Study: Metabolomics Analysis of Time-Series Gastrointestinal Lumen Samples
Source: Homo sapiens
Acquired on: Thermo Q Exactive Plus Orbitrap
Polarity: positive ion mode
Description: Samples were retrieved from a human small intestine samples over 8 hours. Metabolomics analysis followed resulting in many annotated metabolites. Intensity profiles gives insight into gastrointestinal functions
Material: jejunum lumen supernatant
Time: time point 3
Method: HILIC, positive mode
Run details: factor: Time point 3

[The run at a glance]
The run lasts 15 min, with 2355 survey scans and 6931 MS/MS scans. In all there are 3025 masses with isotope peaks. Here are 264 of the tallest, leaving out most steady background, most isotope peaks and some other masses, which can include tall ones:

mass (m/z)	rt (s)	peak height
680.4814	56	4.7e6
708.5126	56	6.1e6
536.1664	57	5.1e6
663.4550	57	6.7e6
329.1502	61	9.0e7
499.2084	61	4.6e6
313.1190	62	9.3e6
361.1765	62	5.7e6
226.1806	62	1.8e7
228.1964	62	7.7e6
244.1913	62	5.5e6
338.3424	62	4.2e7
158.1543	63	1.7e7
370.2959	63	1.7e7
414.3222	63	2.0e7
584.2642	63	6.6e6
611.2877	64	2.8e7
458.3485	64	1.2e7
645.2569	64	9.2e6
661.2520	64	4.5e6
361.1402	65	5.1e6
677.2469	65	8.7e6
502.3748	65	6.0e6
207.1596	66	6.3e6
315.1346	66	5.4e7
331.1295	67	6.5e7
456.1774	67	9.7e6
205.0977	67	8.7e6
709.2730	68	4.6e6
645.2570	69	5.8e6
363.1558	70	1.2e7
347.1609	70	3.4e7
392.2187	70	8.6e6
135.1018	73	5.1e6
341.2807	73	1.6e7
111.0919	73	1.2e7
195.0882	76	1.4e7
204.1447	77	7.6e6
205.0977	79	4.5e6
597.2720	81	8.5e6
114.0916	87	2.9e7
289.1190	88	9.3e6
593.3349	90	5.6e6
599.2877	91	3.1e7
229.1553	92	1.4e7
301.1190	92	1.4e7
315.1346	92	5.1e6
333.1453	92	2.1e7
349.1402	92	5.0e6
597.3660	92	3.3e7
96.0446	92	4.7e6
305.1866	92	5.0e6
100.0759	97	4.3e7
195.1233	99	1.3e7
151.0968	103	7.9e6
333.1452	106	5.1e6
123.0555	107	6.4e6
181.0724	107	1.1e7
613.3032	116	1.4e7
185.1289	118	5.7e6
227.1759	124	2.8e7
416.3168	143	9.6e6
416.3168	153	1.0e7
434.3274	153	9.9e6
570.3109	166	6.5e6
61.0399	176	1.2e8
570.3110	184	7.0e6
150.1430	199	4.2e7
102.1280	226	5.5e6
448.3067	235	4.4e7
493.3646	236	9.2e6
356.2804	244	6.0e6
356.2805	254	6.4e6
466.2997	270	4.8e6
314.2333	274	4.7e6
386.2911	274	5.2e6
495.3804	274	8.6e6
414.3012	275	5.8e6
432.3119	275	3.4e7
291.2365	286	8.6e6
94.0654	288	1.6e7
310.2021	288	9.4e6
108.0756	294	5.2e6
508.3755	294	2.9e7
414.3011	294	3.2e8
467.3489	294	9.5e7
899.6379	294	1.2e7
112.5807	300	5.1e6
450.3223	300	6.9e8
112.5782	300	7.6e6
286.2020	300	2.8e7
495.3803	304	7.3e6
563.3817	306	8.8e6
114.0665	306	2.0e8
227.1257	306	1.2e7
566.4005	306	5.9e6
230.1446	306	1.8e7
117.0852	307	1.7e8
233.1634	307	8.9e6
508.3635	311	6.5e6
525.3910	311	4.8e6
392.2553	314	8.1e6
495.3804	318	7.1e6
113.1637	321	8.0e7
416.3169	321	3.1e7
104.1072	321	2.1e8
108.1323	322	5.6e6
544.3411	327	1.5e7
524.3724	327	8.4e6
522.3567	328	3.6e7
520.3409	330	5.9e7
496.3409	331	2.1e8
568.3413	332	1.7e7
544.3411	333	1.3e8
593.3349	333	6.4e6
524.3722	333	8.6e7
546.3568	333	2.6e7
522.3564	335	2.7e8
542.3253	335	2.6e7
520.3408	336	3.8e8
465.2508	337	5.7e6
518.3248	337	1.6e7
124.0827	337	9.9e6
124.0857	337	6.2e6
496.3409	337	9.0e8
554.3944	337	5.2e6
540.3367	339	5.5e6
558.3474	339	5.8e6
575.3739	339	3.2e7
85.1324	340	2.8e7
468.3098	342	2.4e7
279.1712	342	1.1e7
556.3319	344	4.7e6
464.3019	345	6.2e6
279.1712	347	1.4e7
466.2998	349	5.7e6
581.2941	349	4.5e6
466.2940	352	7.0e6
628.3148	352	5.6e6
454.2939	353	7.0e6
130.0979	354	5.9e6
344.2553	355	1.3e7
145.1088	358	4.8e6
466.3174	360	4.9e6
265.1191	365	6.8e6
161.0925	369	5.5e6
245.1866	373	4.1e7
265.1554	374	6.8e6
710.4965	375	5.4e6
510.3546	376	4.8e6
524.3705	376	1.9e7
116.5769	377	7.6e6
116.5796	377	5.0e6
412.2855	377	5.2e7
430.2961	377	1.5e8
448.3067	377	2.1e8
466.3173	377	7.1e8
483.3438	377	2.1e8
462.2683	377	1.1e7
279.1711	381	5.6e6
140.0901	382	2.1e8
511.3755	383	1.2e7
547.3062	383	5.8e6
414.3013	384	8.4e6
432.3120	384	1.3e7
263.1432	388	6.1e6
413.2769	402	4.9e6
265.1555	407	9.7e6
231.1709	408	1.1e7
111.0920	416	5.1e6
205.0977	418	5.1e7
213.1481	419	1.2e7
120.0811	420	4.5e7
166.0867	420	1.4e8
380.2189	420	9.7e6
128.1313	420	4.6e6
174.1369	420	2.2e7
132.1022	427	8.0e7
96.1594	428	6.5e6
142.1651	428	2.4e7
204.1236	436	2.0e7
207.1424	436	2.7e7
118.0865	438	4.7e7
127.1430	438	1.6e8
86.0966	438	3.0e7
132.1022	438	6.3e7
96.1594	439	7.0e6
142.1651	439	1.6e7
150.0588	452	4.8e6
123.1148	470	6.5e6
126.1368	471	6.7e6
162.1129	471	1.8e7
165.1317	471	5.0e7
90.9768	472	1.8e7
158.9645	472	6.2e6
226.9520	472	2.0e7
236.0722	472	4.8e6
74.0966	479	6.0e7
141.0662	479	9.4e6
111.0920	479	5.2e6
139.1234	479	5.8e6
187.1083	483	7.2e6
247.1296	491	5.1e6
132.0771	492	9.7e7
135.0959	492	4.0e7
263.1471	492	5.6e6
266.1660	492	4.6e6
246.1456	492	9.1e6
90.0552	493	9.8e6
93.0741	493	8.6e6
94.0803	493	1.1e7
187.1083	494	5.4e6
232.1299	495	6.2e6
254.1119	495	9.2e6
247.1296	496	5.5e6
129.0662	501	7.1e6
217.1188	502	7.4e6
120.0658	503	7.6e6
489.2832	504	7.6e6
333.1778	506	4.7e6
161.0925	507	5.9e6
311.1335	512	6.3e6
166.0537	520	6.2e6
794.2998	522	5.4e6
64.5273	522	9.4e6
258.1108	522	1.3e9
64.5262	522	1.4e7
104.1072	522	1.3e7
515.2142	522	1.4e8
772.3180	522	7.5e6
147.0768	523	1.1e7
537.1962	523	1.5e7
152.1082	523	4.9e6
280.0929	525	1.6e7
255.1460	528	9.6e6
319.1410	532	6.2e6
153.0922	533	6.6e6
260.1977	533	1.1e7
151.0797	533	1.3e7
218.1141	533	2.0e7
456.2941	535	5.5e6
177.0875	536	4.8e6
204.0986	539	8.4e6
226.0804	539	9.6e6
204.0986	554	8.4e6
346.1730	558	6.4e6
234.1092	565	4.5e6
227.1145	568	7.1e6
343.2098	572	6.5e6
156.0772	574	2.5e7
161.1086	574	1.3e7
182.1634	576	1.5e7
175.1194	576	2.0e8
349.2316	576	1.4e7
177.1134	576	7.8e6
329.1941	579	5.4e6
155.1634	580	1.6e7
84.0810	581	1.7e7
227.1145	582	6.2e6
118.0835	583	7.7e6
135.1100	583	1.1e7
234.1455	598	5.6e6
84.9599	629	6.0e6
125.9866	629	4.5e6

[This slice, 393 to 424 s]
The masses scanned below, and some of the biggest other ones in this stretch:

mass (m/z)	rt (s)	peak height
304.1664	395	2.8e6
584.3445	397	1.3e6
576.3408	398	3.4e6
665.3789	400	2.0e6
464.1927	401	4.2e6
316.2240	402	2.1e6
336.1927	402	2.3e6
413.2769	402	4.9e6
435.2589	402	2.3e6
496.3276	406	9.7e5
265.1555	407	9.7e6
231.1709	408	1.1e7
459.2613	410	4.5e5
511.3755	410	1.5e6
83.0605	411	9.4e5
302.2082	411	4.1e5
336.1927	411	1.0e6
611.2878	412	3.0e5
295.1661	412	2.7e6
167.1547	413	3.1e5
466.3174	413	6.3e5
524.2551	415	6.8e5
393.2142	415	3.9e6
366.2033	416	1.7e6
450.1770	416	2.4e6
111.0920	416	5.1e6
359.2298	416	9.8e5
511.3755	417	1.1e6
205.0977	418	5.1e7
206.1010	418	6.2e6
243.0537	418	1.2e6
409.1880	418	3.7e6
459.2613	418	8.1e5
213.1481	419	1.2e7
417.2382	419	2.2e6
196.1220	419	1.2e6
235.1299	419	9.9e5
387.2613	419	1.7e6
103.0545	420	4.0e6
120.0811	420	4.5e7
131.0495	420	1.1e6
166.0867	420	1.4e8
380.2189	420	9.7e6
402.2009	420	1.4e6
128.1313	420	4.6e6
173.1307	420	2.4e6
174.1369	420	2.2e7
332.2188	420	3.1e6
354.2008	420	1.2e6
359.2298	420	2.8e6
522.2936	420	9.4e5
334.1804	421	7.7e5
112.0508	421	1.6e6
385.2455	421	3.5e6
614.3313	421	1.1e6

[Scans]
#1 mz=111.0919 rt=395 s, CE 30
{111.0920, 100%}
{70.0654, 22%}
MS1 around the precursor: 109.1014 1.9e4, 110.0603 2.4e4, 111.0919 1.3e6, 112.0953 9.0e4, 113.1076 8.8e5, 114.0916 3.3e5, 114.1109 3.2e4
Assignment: Ion formula C6H11N2+; adduct and structure open.
Assigned peaks:
  111.0920 precursor
  70.0654 C4H8N+ (loss of C2H3N)

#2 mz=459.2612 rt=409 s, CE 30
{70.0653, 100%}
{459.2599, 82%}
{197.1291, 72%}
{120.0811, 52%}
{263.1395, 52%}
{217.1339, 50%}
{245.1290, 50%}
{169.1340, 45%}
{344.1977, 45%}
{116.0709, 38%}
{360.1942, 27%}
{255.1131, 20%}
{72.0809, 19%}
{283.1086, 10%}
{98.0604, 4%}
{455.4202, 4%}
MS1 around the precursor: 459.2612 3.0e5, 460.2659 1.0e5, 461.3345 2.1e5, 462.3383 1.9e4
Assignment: C24H35N4O5+; most likely C24H34N4O5 as [M+H]+. No structure assigned. Class: Polypeptides.
Assigned peaks:
  459.2599 precursor
  360.1942 C21H28O5+•
  344.1977 C19H26N3O3+
  283.1086 C16H15N2O3+
  263.1395 C14H19N2O3+
  255.1131 C15H15N2O2+
  245.1290 C14H17N2O2+
  217.1339 C13H17N2O+
  197.1291 C10H17N2O2+
  169.1340 C9H17N2O+
  120.0811 C8H10N+
  116.0709 C5H10NO2+
  98.0604 C5H8NO+
  72.0809 C4H10N+
  70.0653 C4H8N+
Structure candidates for C24H34N4O5 [M+H]+, most likely first:
  CC(C)C(N)C(=O)N1CCCC1C(=O)NC(Cc1ccccc1)C(=O)N1CCCC1C(=O)O (in silico) 18%
  something else 82%

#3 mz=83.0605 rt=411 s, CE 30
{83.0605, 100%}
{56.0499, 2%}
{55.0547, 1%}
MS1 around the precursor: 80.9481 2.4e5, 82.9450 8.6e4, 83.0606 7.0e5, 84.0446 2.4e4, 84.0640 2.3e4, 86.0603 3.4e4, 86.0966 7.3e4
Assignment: C4H7N2+; most likely C4H6N2 as [M+H]+. No structure assigned.
Assigned peaks:
  83.0605 precursor
  56.0499 C3H6N+ (loss of HCN)
Structure candidates for C4H6N2 [M+H]+, most likely first:
  Fomepizole, Cc1cn[nH]c1 35%
  4-methylimidazole, Cc1cnc[nH]1 5%
  N-methylpyrazole, Cn1cccn1 4%
  5-methyl-1H-pyrazole, Cc1ccn[nH]1 3%
  1-Methylimidazole, Cn1ccnc1 3%
  something else 50%

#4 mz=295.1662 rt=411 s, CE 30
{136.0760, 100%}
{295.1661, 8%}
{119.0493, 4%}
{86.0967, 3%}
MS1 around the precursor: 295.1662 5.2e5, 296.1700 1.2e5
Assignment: [M+H]+ of C15H22N2O4: H-Tyr-Leu-OH, CC(C)CC(NC(=O)C(N)Cc1ccc(O)cc1)C(=O)O, or an isomer much like it. Class: Carboxylic acids and derivatives.
Assigned peaks:
  295.1661 precursor
  136.0760 C8H10NO+
Structure candidates for C15H22N2O4 [M+H]+, most likely first:
  H-Tyr-Leu-OH, CC(C)CC(NC(=O)C(N)Cc1ccc(O)cc1)C(=O)O 40%
  H-Tyr-Ile-OH, CCC(C)C(NC(=O)C(N)Cc1ccc(O)cc1)C(=O)O 9%
  something else 51%

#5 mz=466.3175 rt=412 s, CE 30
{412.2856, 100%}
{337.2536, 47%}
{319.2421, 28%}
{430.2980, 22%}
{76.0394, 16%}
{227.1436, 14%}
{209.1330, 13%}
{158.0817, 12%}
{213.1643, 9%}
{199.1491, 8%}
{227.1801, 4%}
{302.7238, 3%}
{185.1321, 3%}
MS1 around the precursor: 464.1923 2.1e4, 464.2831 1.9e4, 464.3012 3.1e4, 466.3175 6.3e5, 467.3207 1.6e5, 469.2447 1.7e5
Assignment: Putatively glycocholic acid (C26H43NO6, [M+H]+): CC(CCC(=O)NCC(=O)O)C1CCC2C3C(O)CC4CC(O)CCC4(C)C3CC(O)C12C. Class: Lipids and lipid-like molecules / Steroids and steroid derivatives.
Assigned peaks:
  412.2856 C26H38NO3+ (loss of 3 H2O)
  337.2536 C24H33O+
  319.2421 C24H31+
  227.1801 C17H23+
  227.1436 C16H19O+
  213.1643 C16H21+
  209.1330 C16H17+
  199.1491 C15H19+
  158.0817 C7H12NO3+ from *C(C)CCC(=O)NCC(=O)O
  76.0394 C2H6NO2+

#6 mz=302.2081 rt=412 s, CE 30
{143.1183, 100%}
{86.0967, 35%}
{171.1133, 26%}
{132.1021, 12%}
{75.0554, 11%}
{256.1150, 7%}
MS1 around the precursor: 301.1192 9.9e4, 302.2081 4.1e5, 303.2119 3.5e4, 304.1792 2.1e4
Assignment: C14H28N3O4+; most likely C14H27N3O4 as [M+H]+. No structure assigned.
Assigned peaks:
  171.1133 C8H15N2O2+
  143.1183 C7H15N2O+
  132.1021 C6H14NO2+
  86.0967 C5H12N+
  75.0554 C2H7N2O+
Structure candidates for C14H27N3O4 [M+H]+, most likely first:
  Gly-Ile-Ile, CCC(C)C(NC(=O)C(NC(=O)CN)C(C)CC)C(=O)O 17%
  Gly-Leu-Ile, CCC(C)C(NC(=O)C(CC(C)C)NC(=O)CN)C(=O)O 5%
  Gly-Ile-Leu, CCC(C)C(NC(=O)CN)C(=O)NC(CC(C)C)C(=O)O 4%
  something else 74%

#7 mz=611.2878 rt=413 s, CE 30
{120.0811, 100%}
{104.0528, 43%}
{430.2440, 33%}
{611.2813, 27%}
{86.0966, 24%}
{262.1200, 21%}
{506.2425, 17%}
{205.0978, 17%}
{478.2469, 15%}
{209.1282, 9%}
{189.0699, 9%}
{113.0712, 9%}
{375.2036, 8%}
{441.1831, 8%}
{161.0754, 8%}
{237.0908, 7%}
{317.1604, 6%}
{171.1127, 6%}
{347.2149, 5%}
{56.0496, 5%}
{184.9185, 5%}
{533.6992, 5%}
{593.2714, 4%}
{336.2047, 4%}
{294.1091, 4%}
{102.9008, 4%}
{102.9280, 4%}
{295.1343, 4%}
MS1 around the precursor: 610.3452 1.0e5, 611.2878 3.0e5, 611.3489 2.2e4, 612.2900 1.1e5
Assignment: Fragments with one fitting formula: 120.0811 C8H10N+, 113.0712 C5H9N2O+, 86.0966 C5H12N+, 56.0496 C3H6N+. Formula: undetermined. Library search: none.

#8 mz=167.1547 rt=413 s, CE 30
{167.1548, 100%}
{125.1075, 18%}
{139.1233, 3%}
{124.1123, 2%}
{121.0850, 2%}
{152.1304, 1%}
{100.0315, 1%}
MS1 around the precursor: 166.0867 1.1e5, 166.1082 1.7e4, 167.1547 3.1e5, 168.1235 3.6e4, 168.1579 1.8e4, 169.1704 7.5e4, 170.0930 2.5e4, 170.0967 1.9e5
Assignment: Ion formula C10H19N2+; adduct and structure open.
Assigned peaks:
  167.1548 precursor
  139.1233 C8H15N2+ (loss of C2H4)
  125.1075 C7H13N2+ (loss of C3H6)
  124.1123 C8H14N+ (loss of C2H5N)

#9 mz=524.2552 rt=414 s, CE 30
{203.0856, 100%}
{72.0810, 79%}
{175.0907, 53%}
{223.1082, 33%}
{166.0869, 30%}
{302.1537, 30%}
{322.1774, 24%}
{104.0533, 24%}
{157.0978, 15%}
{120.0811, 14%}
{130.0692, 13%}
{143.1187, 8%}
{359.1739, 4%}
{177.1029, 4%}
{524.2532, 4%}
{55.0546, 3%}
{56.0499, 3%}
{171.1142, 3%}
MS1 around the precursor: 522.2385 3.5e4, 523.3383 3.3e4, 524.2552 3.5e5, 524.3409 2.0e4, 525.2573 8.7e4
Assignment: C24H38N5O6S+; most likely C24H37N5O6S as [M+H]+. No structure assigned. Class: Polypeptides. This scan alone may not settle the call.
Assigned peaks:
  524.2532 precursor
  322.1774 C16H24N3O4+
  223.1082 C11H15N2O3+
  177.1029 C10H13N2O+
  175.0907 C7H15N2OS+
  166.0869 C9H12NO2+
  157.0978 C7H13N2O2+
  143.1187 C7H15N2O+
  130.0692 C6H12NS+
  120.0811 C8H10N+
  104.0533 C4H10NS+
  72.0810 C4H10N+

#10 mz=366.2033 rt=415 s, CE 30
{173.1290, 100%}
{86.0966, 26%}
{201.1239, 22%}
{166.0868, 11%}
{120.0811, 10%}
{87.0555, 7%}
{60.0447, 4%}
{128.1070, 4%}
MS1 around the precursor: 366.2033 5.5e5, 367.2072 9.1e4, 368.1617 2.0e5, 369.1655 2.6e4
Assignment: Tentatively Ser-Leu-Phe, CC(C)CC(NC(=O)C(N)CO)C(=O)NC(Cc1ccccc1)C(=O)O or a related isomer (C18H27N3O5, [M+H]+). Class: Polypeptides.
Assigned peaks:
  201.1239 C9H17N2O3+
  173.1290 C8H17N2O2+
  166.0868 C9H12NO2+
  120.0811 C8H10N+
  87.0555 C3H7N2O+
  86.0966 C5H12N+
  60.0447 C2H6NO+
Structure candidates for C18H27N3O5 [M+H]+, most likely first:
  Ser-Leu-Phe, CC(C)CC(NC(=O)C(N)CO)C(=O)NC(Cc1ccccc1)C(=O)O 26%
  Ser-Ile-Phe, CCC(C)C(NC(=O)C(N)CO)C(=O)NC(Cc1ccccc1)C(=O)O 7%
  something else 67%

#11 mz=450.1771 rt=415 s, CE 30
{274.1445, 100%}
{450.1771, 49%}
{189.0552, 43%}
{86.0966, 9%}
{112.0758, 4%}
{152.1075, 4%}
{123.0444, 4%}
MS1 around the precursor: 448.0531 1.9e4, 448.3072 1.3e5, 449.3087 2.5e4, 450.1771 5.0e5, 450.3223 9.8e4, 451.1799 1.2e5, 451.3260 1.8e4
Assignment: Ion formula C22H28NO9+; adduct and structure open. Class: Organooxygen compounds.
Assigned peaks:
  450.1771 precursor
  274.1445 C16H20NO3+
  189.0552 C11H9O3+
  152.1075 C9H14NO+
  112.0758 C6H10NO+
  86.0966 C5H12N+

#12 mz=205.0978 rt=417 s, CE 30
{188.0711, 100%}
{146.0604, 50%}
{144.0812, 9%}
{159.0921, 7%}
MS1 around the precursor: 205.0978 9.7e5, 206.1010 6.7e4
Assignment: Tryptophan, C11H12N2O2, [M+H]+, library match (level 2). SMILES NC(Cc1c[nH]c2ccccc12)C(=O)O The spectrum does not separate it from O=C(O)CNCc1c[nH]c2ccccc12. Belongs to Indoles and derivatives.
Assigned peaks:
  188.0711 C11H10NO2+ (loss of NH3)
  159.0921 C10H11N2+ (loss of CH2O2)
  146.0604 C9H8NO+ (loss of C2H5NO)
  144.0812 C10H10N+ (loss of CH3NO2)

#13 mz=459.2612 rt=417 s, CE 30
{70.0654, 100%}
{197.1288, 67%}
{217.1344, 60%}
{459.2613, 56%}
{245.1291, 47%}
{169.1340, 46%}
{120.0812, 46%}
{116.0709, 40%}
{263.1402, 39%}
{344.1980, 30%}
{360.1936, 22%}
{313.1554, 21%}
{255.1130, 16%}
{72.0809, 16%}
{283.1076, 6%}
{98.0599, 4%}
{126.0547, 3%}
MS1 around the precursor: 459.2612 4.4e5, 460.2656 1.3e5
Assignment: C24H35N4O5+; most likely C24H34N4O5 as [M+H]+. No structure assigned. Class: Polypeptides.
Assigned peaks:
  459.2613 precursor
  360.1936 C19H26N3O4+ (loss of C5H9NO)
  344.1980 C19H26N3O3+
  313.1554 C18H21N2O3+
  283.1076 C16H15N2O3+
  263.1402 C14H19N2O3+
  255.1130 C15H15N2O2+
  245.1291 C14H17N2O2+
  217.1344 C13H17N2O+
  197.1288 C10H17N2O2+
  169.1340 C9H17N2O+
  120.0812 C8H10N+
  116.0709 C5H10NO2+
  72.0809 C4H10N+
  70.0654 C4H8N+
Structure candidates for C24H34N4O5 [M+H]+, most likely first:
  CC(C)C(N)C(=O)N1CCCC1C(=O)NC(Cc1ccccc1)C(=O)N1CCCC1C(=O)O (in silico) 18%
  something else 82%

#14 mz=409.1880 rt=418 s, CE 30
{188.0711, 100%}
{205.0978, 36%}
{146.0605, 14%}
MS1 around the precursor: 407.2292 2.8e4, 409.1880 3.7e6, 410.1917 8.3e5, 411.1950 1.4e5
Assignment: Elutes with scan 12, and the two masses fit one molecule, C11H12N2O2, as [M+H]+ there and [2M+H]+ here. That would make the ion C22H25N4O4+.
Assigned peaks:
  205.0978 C11H13N2O2+
  188.0711 C11H10NO2+
  146.0605 C9H8NO+

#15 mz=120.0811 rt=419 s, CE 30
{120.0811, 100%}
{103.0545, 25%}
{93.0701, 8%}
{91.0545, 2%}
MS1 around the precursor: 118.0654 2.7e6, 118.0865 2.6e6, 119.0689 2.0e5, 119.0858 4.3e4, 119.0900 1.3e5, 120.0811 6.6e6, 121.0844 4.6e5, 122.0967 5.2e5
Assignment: Ion formula C8H10N+; adduct and structure open. May be an in-source fragment.
Assigned peaks:
  120.0811 precursor
  103.0545 C8H7+ (loss of NH3)
  93.0701 C7H9+ (loss of HCN)
  91.0545 C7H7+ (loss of CH3N)

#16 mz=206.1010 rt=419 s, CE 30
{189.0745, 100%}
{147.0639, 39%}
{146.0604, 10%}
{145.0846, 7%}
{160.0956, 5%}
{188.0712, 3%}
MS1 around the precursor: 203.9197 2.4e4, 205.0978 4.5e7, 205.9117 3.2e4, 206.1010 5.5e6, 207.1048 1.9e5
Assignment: Ion formula C11H13N2O2+; adduct and structure open. What was isolated is the M+1 isotope of that ion.

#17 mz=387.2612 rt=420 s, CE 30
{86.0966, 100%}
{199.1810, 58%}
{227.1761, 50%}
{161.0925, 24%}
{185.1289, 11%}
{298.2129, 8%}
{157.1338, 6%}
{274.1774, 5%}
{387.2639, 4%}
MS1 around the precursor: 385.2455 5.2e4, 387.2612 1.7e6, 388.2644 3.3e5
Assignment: C18H35N4O5+; most likely C18H34N4O5 as [M+H]+. No structure assigned. Class: Polypeptides.
Assigned peaks:
  387.2639 precursor
  298.2129 C15H28N3O3+ (loss of C3H7NO2)
  274.1774 C12H24N3O4+
  227.1761 C12H23N2O2+
  199.1810 C11H23N2O+
  185.1289 C9H17N2O2+
  161.0925 C6H13N2O3+
  157.1338 C8H17N2O+
  86.0966 C5H12N+
Structure candidates for C18H34N4O5 [M+H]+, most likely first:
  CCC(C)C(NC(=O)C(N)CC(C)C)C(=O)NC(C)C(=O)NC(C)C(=O)O (in silico) 4%
  CCC(C)C(N)C(=O)NC(CC(C)C)C(=O)NC(C)C(=O)NC(C)C(=O)O (in silico) 4%
  CCC(C)C(N)C(=O)NC(C(=O)NC(C)C(=O)NC(C)C(=O)O)C(C)CC (in silico) 4%
  something else 88%

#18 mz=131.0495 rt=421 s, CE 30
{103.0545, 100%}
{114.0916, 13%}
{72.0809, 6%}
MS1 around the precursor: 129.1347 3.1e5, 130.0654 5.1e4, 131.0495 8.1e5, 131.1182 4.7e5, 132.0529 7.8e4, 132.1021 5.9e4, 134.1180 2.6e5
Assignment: Ion formula C9H7O+; adduct and structure open.
Assigned peaks:
  103.0545 C8H7+ (loss of CO)
Structure candidates, most likely first:
  Cinnamic acid, O=C(O)C=Cc1ccccc1 as [M+H-H2O]+ 16%
  Indenone, O=C1C=Cc2ccccc21 as [M+H]+ 3%
  4-Ethynylbenzaldehyde, C#Cc1ccc(C=O)cc1 as [M+H]+ 3%
  something else 78%

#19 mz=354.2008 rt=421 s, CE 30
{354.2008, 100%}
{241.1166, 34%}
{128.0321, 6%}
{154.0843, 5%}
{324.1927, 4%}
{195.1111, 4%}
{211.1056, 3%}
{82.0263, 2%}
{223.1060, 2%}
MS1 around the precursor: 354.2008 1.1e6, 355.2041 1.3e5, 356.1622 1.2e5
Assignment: C15H29N3NaO5+; most likely C15H29N3O5 as [M+Na]+. No structure assigned.
Assigned peaks:
  354.2008 precursor
  241.1166 C9H18N2NaO4+
  223.1060 C9H16N2NaO3+
  211.1056 C8H16N2NaO3+
  195.1111 C8H16N2NaO2+
  154.0843 C6H13NNaO2+
  128.0321 C3H7NNaO3+
  82.0263 C2H5NNaO+

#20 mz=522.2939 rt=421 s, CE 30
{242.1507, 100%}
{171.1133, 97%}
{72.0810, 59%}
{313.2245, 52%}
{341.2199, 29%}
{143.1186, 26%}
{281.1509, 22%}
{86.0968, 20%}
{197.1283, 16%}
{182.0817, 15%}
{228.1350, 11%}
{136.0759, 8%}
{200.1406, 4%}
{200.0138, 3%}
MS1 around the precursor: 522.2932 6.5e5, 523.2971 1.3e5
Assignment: Best ion formula, uncertain: C25H40N5O7+.
Assigned peaks:
  341.2199 C16H29N4O4+
  313.2245 C15H29N4O3+
  281.1509 C14H21N2O4+
  242.1507 C11H20N3O3+
  228.1350 C10H18N3O3+
  197.1283 C10H17N2O2+
  182.0817 C9H12NO3+
  171.1133 C8H15N2O2+
  143.1186 C7H15N2O+
  136.0759 C8H10NO+
  86.0968 C5H12N+
  72.0810 C4H10N+

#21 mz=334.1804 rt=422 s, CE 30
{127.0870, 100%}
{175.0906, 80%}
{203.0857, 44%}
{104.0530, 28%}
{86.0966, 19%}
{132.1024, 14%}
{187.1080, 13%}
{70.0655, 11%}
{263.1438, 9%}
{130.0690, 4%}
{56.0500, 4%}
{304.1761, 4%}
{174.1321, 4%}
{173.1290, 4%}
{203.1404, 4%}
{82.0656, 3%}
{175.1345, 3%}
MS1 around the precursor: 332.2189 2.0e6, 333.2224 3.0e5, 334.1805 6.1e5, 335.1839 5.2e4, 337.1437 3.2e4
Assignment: C14H28N3O4S+; most likely C14H27N3O4S as [M+H]+. No structure assigned. Class: Carboxylic acids and derivatives.
Assigned peaks:
  263.1438 C11H23N2O3S+ (loss of C3H5NO)
  203.0857 C8H15N2O2S+
  187.1080 C8H15N2O3+
  175.0906 C7H15N2OS+
  174.1321 C9H20NS+
  132.1024 C6H14NO2+
  130.0690 C6H12NS+
  127.0870 C6H11N2O+
  104.0530 C4H10NS+
  86.0966 C5H12N+
  70.0655 C4H8N+
  56.0500 C3H6N+
Structure candidates for C14H27N3O4S [M+H]+, most likely first:
  Ala-Met-Ile, CCC(C)C(NC(=O)C(CCSC)NC(=O)C(C)N)C(=O)O 25%
  something else 75%

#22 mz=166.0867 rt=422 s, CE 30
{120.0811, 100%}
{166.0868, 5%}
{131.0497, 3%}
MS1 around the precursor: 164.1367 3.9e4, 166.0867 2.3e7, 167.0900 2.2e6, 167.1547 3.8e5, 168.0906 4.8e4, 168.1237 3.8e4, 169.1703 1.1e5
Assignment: [M+H]+ of Phenylalanine (C9H11NO2); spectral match. NC(Cc1ccccc1)C(=O)O. Belongs to Organic acids and derivatives / Carboxylic acids and derivatives.
Assigned peaks:
  166.0868 precursor
  131.0497 C9H7O+ (loss of H2O + NH3)
  120.0811 C8H10N+ (loss of CH2O2)

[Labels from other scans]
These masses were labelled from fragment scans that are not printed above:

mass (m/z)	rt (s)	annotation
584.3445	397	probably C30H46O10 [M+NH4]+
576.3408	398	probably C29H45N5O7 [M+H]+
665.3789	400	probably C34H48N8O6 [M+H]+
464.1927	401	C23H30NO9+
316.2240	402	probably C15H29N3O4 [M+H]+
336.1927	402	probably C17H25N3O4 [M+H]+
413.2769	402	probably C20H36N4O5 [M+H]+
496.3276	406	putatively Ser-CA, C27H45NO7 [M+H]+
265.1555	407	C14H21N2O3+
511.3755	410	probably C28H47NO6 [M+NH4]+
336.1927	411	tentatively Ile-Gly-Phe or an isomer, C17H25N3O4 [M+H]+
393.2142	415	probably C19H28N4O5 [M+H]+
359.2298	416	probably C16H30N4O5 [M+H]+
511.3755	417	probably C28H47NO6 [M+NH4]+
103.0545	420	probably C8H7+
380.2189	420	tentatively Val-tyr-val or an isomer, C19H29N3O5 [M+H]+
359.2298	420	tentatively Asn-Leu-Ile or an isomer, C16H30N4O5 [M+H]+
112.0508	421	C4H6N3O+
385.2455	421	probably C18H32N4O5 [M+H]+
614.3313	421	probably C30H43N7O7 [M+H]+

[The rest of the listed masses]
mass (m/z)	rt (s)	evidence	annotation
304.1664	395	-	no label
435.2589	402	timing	probably [M+Na]+ of the molecule that gives 413.2769 (C20H36N4O5)
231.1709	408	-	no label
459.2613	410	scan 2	probably C24H34N4O5 [M+H]+
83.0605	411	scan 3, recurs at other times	probably C4H6N2 [M+H]+ (perhaps background, or a peak's tail)
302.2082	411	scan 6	probably C14H27N3O4 [M+H]+
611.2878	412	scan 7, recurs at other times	no label (perhaps background, or a peak's tail)
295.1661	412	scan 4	H-Tyr-Leu-OH or an isomer, C15H22N2O4 [M+H]+
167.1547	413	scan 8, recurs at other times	C10H19N2+ (perhaps background, or a peak's tail)
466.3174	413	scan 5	putatively glycocholic acid, C26H43NO6 [M+H]+
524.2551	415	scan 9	probably C24H37N5O6S [M+H]+
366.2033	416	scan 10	tentatively Ser-Leu-Phe or an isomer, C18H27N3O5 [M+H]+
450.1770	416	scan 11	C22H28NO9+
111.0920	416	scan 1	C6H11N2+
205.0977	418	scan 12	putatively Tryptophan or an isomer, C11H12N2O2 [M+H]+
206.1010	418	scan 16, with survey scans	probably an isotope peak of 205.0977
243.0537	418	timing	probably [M+K]+ of the molecule that gives 205.0977 (putatively Tryptophan or an isomer)
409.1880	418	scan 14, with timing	probably [2M+H]+ of the molecule that gives 205.0977 (putatively Tryptophan or an isomer)
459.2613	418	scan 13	probably C24H34N4O5 [M+H]+
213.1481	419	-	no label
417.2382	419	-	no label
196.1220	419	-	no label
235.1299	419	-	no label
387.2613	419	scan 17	probably C18H34N4O5 [M+H]+
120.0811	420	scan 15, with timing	C8H10N+, probably an in-source fragment of the molecule that gives 166.0867 (putatively Phenylalanine)
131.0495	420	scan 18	C9H7O+
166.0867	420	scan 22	putatively Phenylalanine, C9H11NO2 [M+H]+
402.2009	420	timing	probably [M+Na]+ of the molecule that gives 380.2189 (tentatively Val-tyr-val or an isomer)
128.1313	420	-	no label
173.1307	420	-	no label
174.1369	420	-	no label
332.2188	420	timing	probably [M+H]+ of the molecule that gives 354.2008 (C15H29N3O5)
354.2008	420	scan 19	probably C15H29N3O5 [M+Na]+
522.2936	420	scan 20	tentatively C25H40N5O7+
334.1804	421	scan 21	probably C14H27N3O4S [M+H]+

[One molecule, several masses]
- At 402 s, 2 masses probably come from one molecule, C20H36N4O5: 413.2769 [M+H]+ and 435.2589 [M+Na]+.
- At 418 s, 3 masses probably come from one molecule, putatively Tryptophan or an isomer (C11H12N2O2): 205.0977 [M+H]+, 243.0537 [M+K]+ and 409.1880 [2M+H]+.
- At 420 s, 2 masses probably come from one molecule, putatively Phenylalanine (C9H11NO2): 166.0867 [M+H]+ and 120.0811 fragment.
- At 420 s, 2 masses probably come from one molecule, tentatively Val-tyr-val or an isomer (C19H29N3O5): 380.2189 [M+H]+ and 402.2009 [M+Na]+.
- At 420 s, 2 masses probably come from one molecule, C15H29N3O5: 354.2008 [M+Na]+ and 332.2188 [M+H]+.